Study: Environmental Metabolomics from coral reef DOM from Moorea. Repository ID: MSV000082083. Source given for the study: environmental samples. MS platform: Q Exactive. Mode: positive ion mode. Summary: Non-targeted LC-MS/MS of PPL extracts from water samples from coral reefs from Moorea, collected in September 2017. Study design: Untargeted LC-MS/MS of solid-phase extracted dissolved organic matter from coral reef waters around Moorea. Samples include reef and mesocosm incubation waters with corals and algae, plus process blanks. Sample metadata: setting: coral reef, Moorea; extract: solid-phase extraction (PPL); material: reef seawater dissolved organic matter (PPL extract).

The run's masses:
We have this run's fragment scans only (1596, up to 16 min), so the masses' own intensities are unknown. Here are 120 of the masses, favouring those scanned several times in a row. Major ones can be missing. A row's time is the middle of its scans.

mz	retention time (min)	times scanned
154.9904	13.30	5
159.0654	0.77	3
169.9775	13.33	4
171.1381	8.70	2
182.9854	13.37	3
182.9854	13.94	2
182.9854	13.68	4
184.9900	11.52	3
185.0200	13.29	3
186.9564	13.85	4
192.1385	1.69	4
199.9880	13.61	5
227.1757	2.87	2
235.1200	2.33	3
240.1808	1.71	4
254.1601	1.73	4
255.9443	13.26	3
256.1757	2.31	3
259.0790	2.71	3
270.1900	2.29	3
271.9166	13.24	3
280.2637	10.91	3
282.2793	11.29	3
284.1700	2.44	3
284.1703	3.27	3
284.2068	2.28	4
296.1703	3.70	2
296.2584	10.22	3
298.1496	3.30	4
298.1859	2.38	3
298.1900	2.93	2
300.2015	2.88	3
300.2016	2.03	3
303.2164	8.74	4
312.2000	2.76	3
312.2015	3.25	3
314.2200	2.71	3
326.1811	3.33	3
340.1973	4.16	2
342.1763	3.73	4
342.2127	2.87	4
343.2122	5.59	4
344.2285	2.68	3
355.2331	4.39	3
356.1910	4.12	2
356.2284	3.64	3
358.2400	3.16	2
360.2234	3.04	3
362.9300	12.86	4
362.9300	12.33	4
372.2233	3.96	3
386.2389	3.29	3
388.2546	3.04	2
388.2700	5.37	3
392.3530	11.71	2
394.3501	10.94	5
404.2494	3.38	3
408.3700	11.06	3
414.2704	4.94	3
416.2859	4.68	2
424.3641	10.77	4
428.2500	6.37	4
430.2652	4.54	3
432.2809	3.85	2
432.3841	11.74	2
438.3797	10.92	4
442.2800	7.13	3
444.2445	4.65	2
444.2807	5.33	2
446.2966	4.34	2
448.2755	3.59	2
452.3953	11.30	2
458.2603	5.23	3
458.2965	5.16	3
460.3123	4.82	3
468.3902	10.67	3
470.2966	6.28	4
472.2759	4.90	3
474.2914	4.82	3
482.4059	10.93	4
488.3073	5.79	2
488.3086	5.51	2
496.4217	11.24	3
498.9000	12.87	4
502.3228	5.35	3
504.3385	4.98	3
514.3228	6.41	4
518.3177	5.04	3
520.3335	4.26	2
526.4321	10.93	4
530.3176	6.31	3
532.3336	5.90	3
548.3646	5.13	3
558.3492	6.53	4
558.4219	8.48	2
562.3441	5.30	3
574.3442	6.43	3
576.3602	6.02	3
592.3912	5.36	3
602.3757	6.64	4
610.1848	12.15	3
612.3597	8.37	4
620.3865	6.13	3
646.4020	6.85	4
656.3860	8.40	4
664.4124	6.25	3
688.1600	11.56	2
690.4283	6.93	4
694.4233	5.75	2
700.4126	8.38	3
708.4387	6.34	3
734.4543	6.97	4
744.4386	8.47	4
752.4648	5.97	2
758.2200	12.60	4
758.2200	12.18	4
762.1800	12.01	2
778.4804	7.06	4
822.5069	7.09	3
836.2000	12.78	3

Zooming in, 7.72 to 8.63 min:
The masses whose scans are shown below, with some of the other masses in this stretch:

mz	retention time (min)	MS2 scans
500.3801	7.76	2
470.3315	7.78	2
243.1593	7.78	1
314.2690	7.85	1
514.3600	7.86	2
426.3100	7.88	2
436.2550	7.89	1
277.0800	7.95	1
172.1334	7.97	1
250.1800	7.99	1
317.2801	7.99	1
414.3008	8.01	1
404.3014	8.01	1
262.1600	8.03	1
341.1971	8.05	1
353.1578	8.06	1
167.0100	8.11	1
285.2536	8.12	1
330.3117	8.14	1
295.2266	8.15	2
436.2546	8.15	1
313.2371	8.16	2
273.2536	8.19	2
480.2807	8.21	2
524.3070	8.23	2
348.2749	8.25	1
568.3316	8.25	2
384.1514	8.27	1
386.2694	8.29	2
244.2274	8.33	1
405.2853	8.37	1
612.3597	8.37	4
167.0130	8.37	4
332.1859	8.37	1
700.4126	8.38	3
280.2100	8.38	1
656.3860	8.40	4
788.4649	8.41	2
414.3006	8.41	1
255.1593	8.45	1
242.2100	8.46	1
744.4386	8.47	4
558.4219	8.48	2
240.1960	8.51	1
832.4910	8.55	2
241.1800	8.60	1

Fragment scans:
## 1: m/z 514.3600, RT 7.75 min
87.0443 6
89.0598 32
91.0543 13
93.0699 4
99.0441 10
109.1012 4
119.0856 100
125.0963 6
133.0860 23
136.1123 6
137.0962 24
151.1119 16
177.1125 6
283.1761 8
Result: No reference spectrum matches. Candidate ion formulas, none certain: C24H52NO10+ 0.42. Fragments with one fitting formula: 151.1119 C10H15O+, 137.0962 C9H13O+, 136.1123 C9H14N+, 125.0963 C8H13O+, 119.0856 C9H11+, 99.0441 C5H7O2+, 91.0543 C7H7+, 89.0598 C4H9O2+, 87.0443 C4H7O2+.

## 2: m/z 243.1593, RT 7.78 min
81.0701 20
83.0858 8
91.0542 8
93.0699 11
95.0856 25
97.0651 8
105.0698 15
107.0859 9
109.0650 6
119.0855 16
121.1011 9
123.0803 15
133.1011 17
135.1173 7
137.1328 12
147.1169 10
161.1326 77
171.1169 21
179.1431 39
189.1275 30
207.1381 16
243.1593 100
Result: A weak lead: FA 13:2;O2, C13H22O4, [M+H]+.
Peak assignments:
81.0701 C6H9+
83.0858 C6H11+
91.0542 C7H7+
93.0699 C7H9+
95.0856 C7H11+
97.0651 C6H9O+
105.0698 C8H9+
107.0859 C8H11+
109.0650 C7H9O+
119.0855 C9H11+
121.1011 C9H13+
123.0803 C8H11O+
135.1173 C10H15+
137.1328 C10H17+
147.1169 C11H15+
161.1326 C12H17+
171.1169 C13H15+
179.1431 C12H19O+ (loss of CH2O2 + H2O)
189.1275 C13H17O+ (loss of 3 H2O)
207.1381 C13H19O2+ (loss of 2 H2O)
243.1593 C13H23O4+ precursor

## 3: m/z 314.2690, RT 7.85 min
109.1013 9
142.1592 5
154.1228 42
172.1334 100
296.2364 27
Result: Ion formula C18H36NO3+; adduct and structure open.
Peak assignments:
109.1013 C8H13+
142.1592 C9H20N+
154.1228 C9H16NO+
172.1334 C9H18NO2+

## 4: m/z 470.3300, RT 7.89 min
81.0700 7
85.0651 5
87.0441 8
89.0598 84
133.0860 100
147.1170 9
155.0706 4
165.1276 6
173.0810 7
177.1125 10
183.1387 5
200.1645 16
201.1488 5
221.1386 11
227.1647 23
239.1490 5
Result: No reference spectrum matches. No confident formula. Fragments with one fitting formula: 173.0810 C8H13O4+, 165.1276 C11H17O+, 147.1170 C11H15+, 89.0598 C4H9O2+, 87.0441 C4H7O2+, 85.0651 C5H9O+, 81.0700 C6H9+.

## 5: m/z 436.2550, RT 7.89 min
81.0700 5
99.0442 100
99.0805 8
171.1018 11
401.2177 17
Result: C20H38NO9+; most likely C20H34O9 as [M+NH4]+. No structure assigned.
Peak assignments:
81.0700 C6H9+
99.0442 C5H7O2+
99.0805 C6H11O+
171.1018 C9H15O3+
401.2177 C20H33O8+ (loss of H2O + NH3)

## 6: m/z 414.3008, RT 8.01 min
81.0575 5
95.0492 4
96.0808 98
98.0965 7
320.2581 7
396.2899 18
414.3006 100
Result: Ion formula C26H40NO3+; adduct and structure open.
Peak assignments:
95.0492 C6H7O+
96.0808 C6H10N+
98.0965 C6H12N+
320.2581 C20H34NO2+ (loss of C6H6O)
396.2899 C26H38NO2+ (loss of H2O)
414.3006 C26H40NO3+ precursor

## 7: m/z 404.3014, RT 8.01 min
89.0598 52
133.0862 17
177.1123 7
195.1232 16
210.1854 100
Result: The ion is best explained as C21H42NO6+.
Peak assignments:
195.1232 C8H19O5+
210.1854 C13H24NO+

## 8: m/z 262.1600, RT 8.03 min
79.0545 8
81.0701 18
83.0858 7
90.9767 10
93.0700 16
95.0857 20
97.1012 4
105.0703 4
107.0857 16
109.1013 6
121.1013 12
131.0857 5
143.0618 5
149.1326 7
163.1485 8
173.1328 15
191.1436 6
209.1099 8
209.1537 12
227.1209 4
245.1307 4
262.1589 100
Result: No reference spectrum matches. Candidate ion formulas, none certain: C19H20N+ 0.17. Fragments with one fitting formula: 131.0857 C10H11+, 109.1013 C8H13+, 105.0703 C8H9+, 97.1012 C7H13+, 95.0857 C7H11+, 83.0858 C6H11+, 81.0701 C6H9+, 79.0545 C6H7+.

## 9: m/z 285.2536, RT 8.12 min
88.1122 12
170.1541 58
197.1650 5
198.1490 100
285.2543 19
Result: Ion formula C16H33N2O2+; adduct and structure open. Class: Fatty Acyls.
Peak assignments:
88.1122 C5H14N+
170.1541 C10H20NO+
197.1650 C11H21N2O+ (loss of C5H12O)
198.1490 C11H20NO2+ (loss of C5H13N)
285.2543 C16H33N2O2+ precursor

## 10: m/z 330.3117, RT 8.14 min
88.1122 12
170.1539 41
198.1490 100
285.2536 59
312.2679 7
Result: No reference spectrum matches. Candidate ion formulas, none certain: C18H40N3O2+ 0.24. Mass differences fit C2H7N to 285.2536. Fragments with one fitting formula: 170.1539 C10H20NO+, 88.1122 C5H14N+.

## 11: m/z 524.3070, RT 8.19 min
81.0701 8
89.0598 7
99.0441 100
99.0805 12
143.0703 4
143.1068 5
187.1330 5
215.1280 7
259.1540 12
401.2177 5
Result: C24H46NO11+; most likely C24H42O11 as [M+NH4]+. No structure assigned.
Peak assignments:
81.0701 C6H9+
89.0598 C4H9O2+
99.0441 C5H7O2+
99.0805 C6H11O+
143.0703 C7H11O3+
143.1068 C8H15O2+
187.1330 C10H19O3+
215.1280 C11H19O4+
259.1540 C13H23O5+

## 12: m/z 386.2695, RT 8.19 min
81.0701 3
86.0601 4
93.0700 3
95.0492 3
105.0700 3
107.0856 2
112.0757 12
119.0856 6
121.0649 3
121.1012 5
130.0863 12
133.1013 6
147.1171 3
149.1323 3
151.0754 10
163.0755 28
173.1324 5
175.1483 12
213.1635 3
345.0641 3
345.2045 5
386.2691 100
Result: Ion formula C24H36NO3+; adduct and structure open.
Peak assignments:
81.0701 C6H9+
86.0601 C4H8NO+
93.0700 C7H9+
95.0492 C6H7O+
105.0700 C8H9+
107.0856 C8H11+
112.0757 C6H10NO+
119.0856 C9H11+
121.0649 C8H9O+
121.1012 C9H13+
130.0863 C6H12NO2+
147.1171 C11H15+
149.1323 C11H17+
151.0754 C9H11O2+
163.0755 C10H11O2+
173.1324 C13H17+
175.1483 C13H19+
213.1635 C16H21+
386.2691 C24H36NO3+ precursor

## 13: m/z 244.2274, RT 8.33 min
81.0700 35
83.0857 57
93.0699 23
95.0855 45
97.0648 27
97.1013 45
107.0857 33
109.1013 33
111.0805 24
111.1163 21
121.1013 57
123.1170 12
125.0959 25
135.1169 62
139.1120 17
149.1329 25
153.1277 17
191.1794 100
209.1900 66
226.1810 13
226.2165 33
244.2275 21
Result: Ion formula C14H30NO2+; adduct and structure open.
Chance of each structure for C14H29NO2 [M+H]+:
3-hydroxytetradecanamide, CCCCCCCCCCCC(O)CC(N)=O 0.20
none of these 0.80
Peak assignments:
81.0700 C6H9+
83.0857 C6H11+
93.0699 C7H9+
95.0855 C7H11+
97.0648 C6H9O+
97.1013 C7H13+
107.0857 C8H11+
109.1013 C8H13+
111.0805 C7H11O+
111.1163 C8H15+
121.1013 C9H13+
123.1170 C9H15+
125.0959 C8H13O+
149.1329 C11H17+
191.1794 C14H23+ (loss of 2 H2O + NH3)
209.1900 C14H25O+ (loss of H2O + NH3)
226.2165 C14H28NO+ (loss of H2O)
244.2275 C14H30NO2+ precursor

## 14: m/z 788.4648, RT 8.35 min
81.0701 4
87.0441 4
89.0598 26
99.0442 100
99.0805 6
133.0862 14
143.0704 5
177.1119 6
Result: C36H70NO17+; most likely C36H66O17 as [M+NH4]+. No structure assigned.
Peak assignments:
81.0701 C6H9+
87.0441 C4H7O2+
89.0598 C4H9O2+
99.0442 C5H7O2+
99.0805 C6H11O+
143.0704 C7H11O3+

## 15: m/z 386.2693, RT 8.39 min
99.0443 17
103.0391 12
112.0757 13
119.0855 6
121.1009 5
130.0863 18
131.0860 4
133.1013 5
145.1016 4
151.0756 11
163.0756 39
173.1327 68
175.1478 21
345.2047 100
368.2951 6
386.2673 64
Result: Best ion formula, uncertain: C24H36NO3+.
Chance of each structure for C24H35NO3 [M+H]+:
CC(C#N)C1C2(CC3C4CC=C5CC(O)CCC5(C)C4CCC31C)OCCO2 0.09
CC12CCC3C(CC=C4CC(O)CCC43C)C1CC(=CN1CCOCC1)C2=O 0.08
Ovatine, C=C1C2CCC3C(CCC4C5(C)CCCC43C3OCCN3C5)(C2)C1OC(C)=O 0.06
CC1=CC2C=C(C)C(C)C3C(CC(C)C)NC(=O)C23C(=O)C=CC(O)CCC1 0.04
none of these 0.73
Peak assignments:
99.0443 C5H7O2+
103.0391 C4H7O3+
112.0757 C6H10NO+
119.0855 C9H11+
121.1009 C9H13+
130.0863 C6H12NO2+
131.0860 C10H11+
145.1016 C11H13+
151.0756 C9H11O2+
163.0756 C10H11O2+
173.1327 C13H17+
175.1478 C13H19+
386.2673 C24H36NO3+ precursor

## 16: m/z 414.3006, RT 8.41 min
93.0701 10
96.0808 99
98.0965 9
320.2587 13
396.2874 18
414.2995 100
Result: Ion formula C26H40NO3+; adduct and structure open.
Peak assignments:
93.0701 C7H9+
96.0808 C6H10N+
98.0965 C6H12N+
320.2587 C20H34NO2+ (loss of C6H6O)
414.2995 C26H40NO3+ precursor

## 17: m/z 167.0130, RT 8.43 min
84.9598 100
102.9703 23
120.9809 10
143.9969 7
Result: Reads as inorganic or metal-containing ion.

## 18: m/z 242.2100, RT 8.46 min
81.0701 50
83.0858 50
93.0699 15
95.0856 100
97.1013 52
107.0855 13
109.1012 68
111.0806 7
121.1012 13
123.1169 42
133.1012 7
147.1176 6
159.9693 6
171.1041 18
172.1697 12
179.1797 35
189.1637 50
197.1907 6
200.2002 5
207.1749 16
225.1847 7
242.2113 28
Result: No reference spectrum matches. No confident formula. Fragments with one fitting formula: 172.1697 C10H22NO+, 123.1169 C9H15+, 111.0806 C7H11O+, 109.1012 C8H13+, 97.1013 C7H13+, 95.0856 C7H11+, 83.0858 C6H11+, 81.0701 C6H9+.

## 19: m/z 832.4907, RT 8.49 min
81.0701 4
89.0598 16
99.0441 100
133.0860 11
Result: C38H74NO18+; most likely C38H70O18 as [M+NH4]+. No structure assigned.
Peak assignments:
81.0701 C6H9+
89.0598 C4H9O2+
99.0441 C5H7O2+

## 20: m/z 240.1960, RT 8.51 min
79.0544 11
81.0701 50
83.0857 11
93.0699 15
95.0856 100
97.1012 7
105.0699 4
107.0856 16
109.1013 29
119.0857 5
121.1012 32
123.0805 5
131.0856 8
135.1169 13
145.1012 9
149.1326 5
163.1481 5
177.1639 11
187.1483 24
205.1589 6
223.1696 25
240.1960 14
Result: Ion formula C14H26NO2+; adduct and structure open.
Peak assignments:
79.0544 C6H7+
81.0701 C6H9+
83.0857 C6H11+
93.0699 C7H9+
95.0856 C7H11+
97.1012 C7H13+
105.0699 C8H9+
107.0856 C8H11+
109.1013 C8H13+
119.0857 C9H11+
121.1012 C9H13+
123.0805 C8H11O+
131.0856 C10H11+
135.1169 C10H15+
145.1012 C11H13+
149.1326 C11H17+ (loss of C3H9NO2)
163.1481 C12H19+ (loss of C2H7NO2)
177.1639 C13H21+ (loss of CH5NO2)
187.1483 C14H19+ (loss of 2 H2O + NH3)
205.1589 C14H21O+ (loss of H2O + NH3)
223.1696 C14H23O2+ (loss of NH3)
240.1960 C14H26NO2+ precursor

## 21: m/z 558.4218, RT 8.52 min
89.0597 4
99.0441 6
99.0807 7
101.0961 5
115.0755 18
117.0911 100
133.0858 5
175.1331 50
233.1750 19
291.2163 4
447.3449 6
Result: [M+NH4]+ of C27H56O10; best candidate, uncertain: PPG (9), CC(O)COC(C)COC(C)COC(C)COC(C)COC(C)COC(C)COC(C)COC(C)CO. Class: Organooxygen compounds.
Chance of each structure for C27H56O10 [M+NH4]+:
PPG (9), CC(O)COC(C)COC(C)COC(C)COC(C)COC(C)COC(C)COC(C)COC(C)CO 0.67
none of these 0.33
Peak assignments:
89.0597 C4H9O2+
99.0441 C5H7O2+
99.0807 C6H11O+
101.0961 C6H13O+
115.0755 C6H11O2+
117.0911 C6H13O2+
175.1331 C9H19O3+
233.1750 C12H25O4+
291.2163 C15H31O5+

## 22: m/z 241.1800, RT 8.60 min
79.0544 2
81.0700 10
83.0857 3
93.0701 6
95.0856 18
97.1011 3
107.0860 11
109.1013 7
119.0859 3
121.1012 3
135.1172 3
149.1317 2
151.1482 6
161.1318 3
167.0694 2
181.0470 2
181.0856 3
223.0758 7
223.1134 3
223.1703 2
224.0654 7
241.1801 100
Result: Ion formula C14H25O3+; adduct and structure open.
Peak assignments:
79.0544 C6H7+
81.0700 C6H9+
83.0857 C6H11+
93.0701 C7H9+
95.0856 C7H11+
97.1011 C7H13+
107.0860 C8H11+
109.1013 C8H13+
119.0859 C9H11+
121.1012 C9H13+
135.1172 C10H15+
149.1317 C11H17+ (loss of C3H8O3)
151.1482 C11H19+ (loss of C3H6O3)
161.1318 C12H17+
223.1703 C14H23O2+ (loss of H2O)
241.1801 C14H25O3+ precursor

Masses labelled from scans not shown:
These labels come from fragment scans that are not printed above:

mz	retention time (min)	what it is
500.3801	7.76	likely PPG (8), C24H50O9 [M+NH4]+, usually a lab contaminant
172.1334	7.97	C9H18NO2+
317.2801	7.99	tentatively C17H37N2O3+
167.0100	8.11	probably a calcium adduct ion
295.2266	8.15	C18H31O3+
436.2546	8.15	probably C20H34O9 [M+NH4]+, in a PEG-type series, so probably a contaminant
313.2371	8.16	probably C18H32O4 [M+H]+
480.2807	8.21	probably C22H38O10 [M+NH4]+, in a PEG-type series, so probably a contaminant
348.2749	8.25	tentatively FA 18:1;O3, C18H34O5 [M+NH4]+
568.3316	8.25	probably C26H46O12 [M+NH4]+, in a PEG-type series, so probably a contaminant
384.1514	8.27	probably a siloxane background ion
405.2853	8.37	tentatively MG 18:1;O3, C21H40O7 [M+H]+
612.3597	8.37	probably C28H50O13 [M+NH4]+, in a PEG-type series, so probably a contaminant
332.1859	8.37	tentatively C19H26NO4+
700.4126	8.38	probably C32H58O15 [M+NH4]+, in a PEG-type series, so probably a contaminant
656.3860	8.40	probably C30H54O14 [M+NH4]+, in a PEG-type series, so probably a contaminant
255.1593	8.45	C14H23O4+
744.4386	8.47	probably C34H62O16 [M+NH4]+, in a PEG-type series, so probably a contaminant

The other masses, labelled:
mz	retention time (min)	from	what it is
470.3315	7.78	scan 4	no label
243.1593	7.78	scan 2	tentatively FA 13:2;O2, C13H22O4 [M+H]+
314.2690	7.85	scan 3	C18H36NO3+
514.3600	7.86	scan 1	no label
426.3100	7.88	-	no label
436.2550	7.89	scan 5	probably C20H34O9 [M+NH4]+, in a PEG-type series, so probably a contaminant
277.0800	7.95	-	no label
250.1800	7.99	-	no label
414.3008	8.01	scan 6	C26H40NO3+
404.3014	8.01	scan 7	C21H42NO6+
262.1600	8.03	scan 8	no label
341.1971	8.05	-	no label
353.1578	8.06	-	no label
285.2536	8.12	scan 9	C16H33N2O2+
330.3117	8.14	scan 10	no label
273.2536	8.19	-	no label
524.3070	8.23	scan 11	probably C24H42O11 [M+NH4]+, in a PEG-type series, so probably a contaminant
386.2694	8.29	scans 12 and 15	C24H36NO3+
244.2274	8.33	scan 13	C14H30NO2+
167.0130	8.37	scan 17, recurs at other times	probably an inorganic or metal-containing ion (perhaps background, or a peak's tail)
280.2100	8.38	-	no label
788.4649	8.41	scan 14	probably C36H66O17 [M+NH4]+, in a PEG-type series, so probably a contaminant
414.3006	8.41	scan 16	C26H40NO3+
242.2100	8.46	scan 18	no label
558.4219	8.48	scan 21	tentatively PPG (9), C27H56O10 [M+NH4]+, usually a lab contaminant
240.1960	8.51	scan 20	C14H26NO2+
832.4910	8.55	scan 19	probably C38H70O18 [M+NH4]+, in a PEG-type series, so probably a contaminant
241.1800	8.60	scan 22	C14H25O3+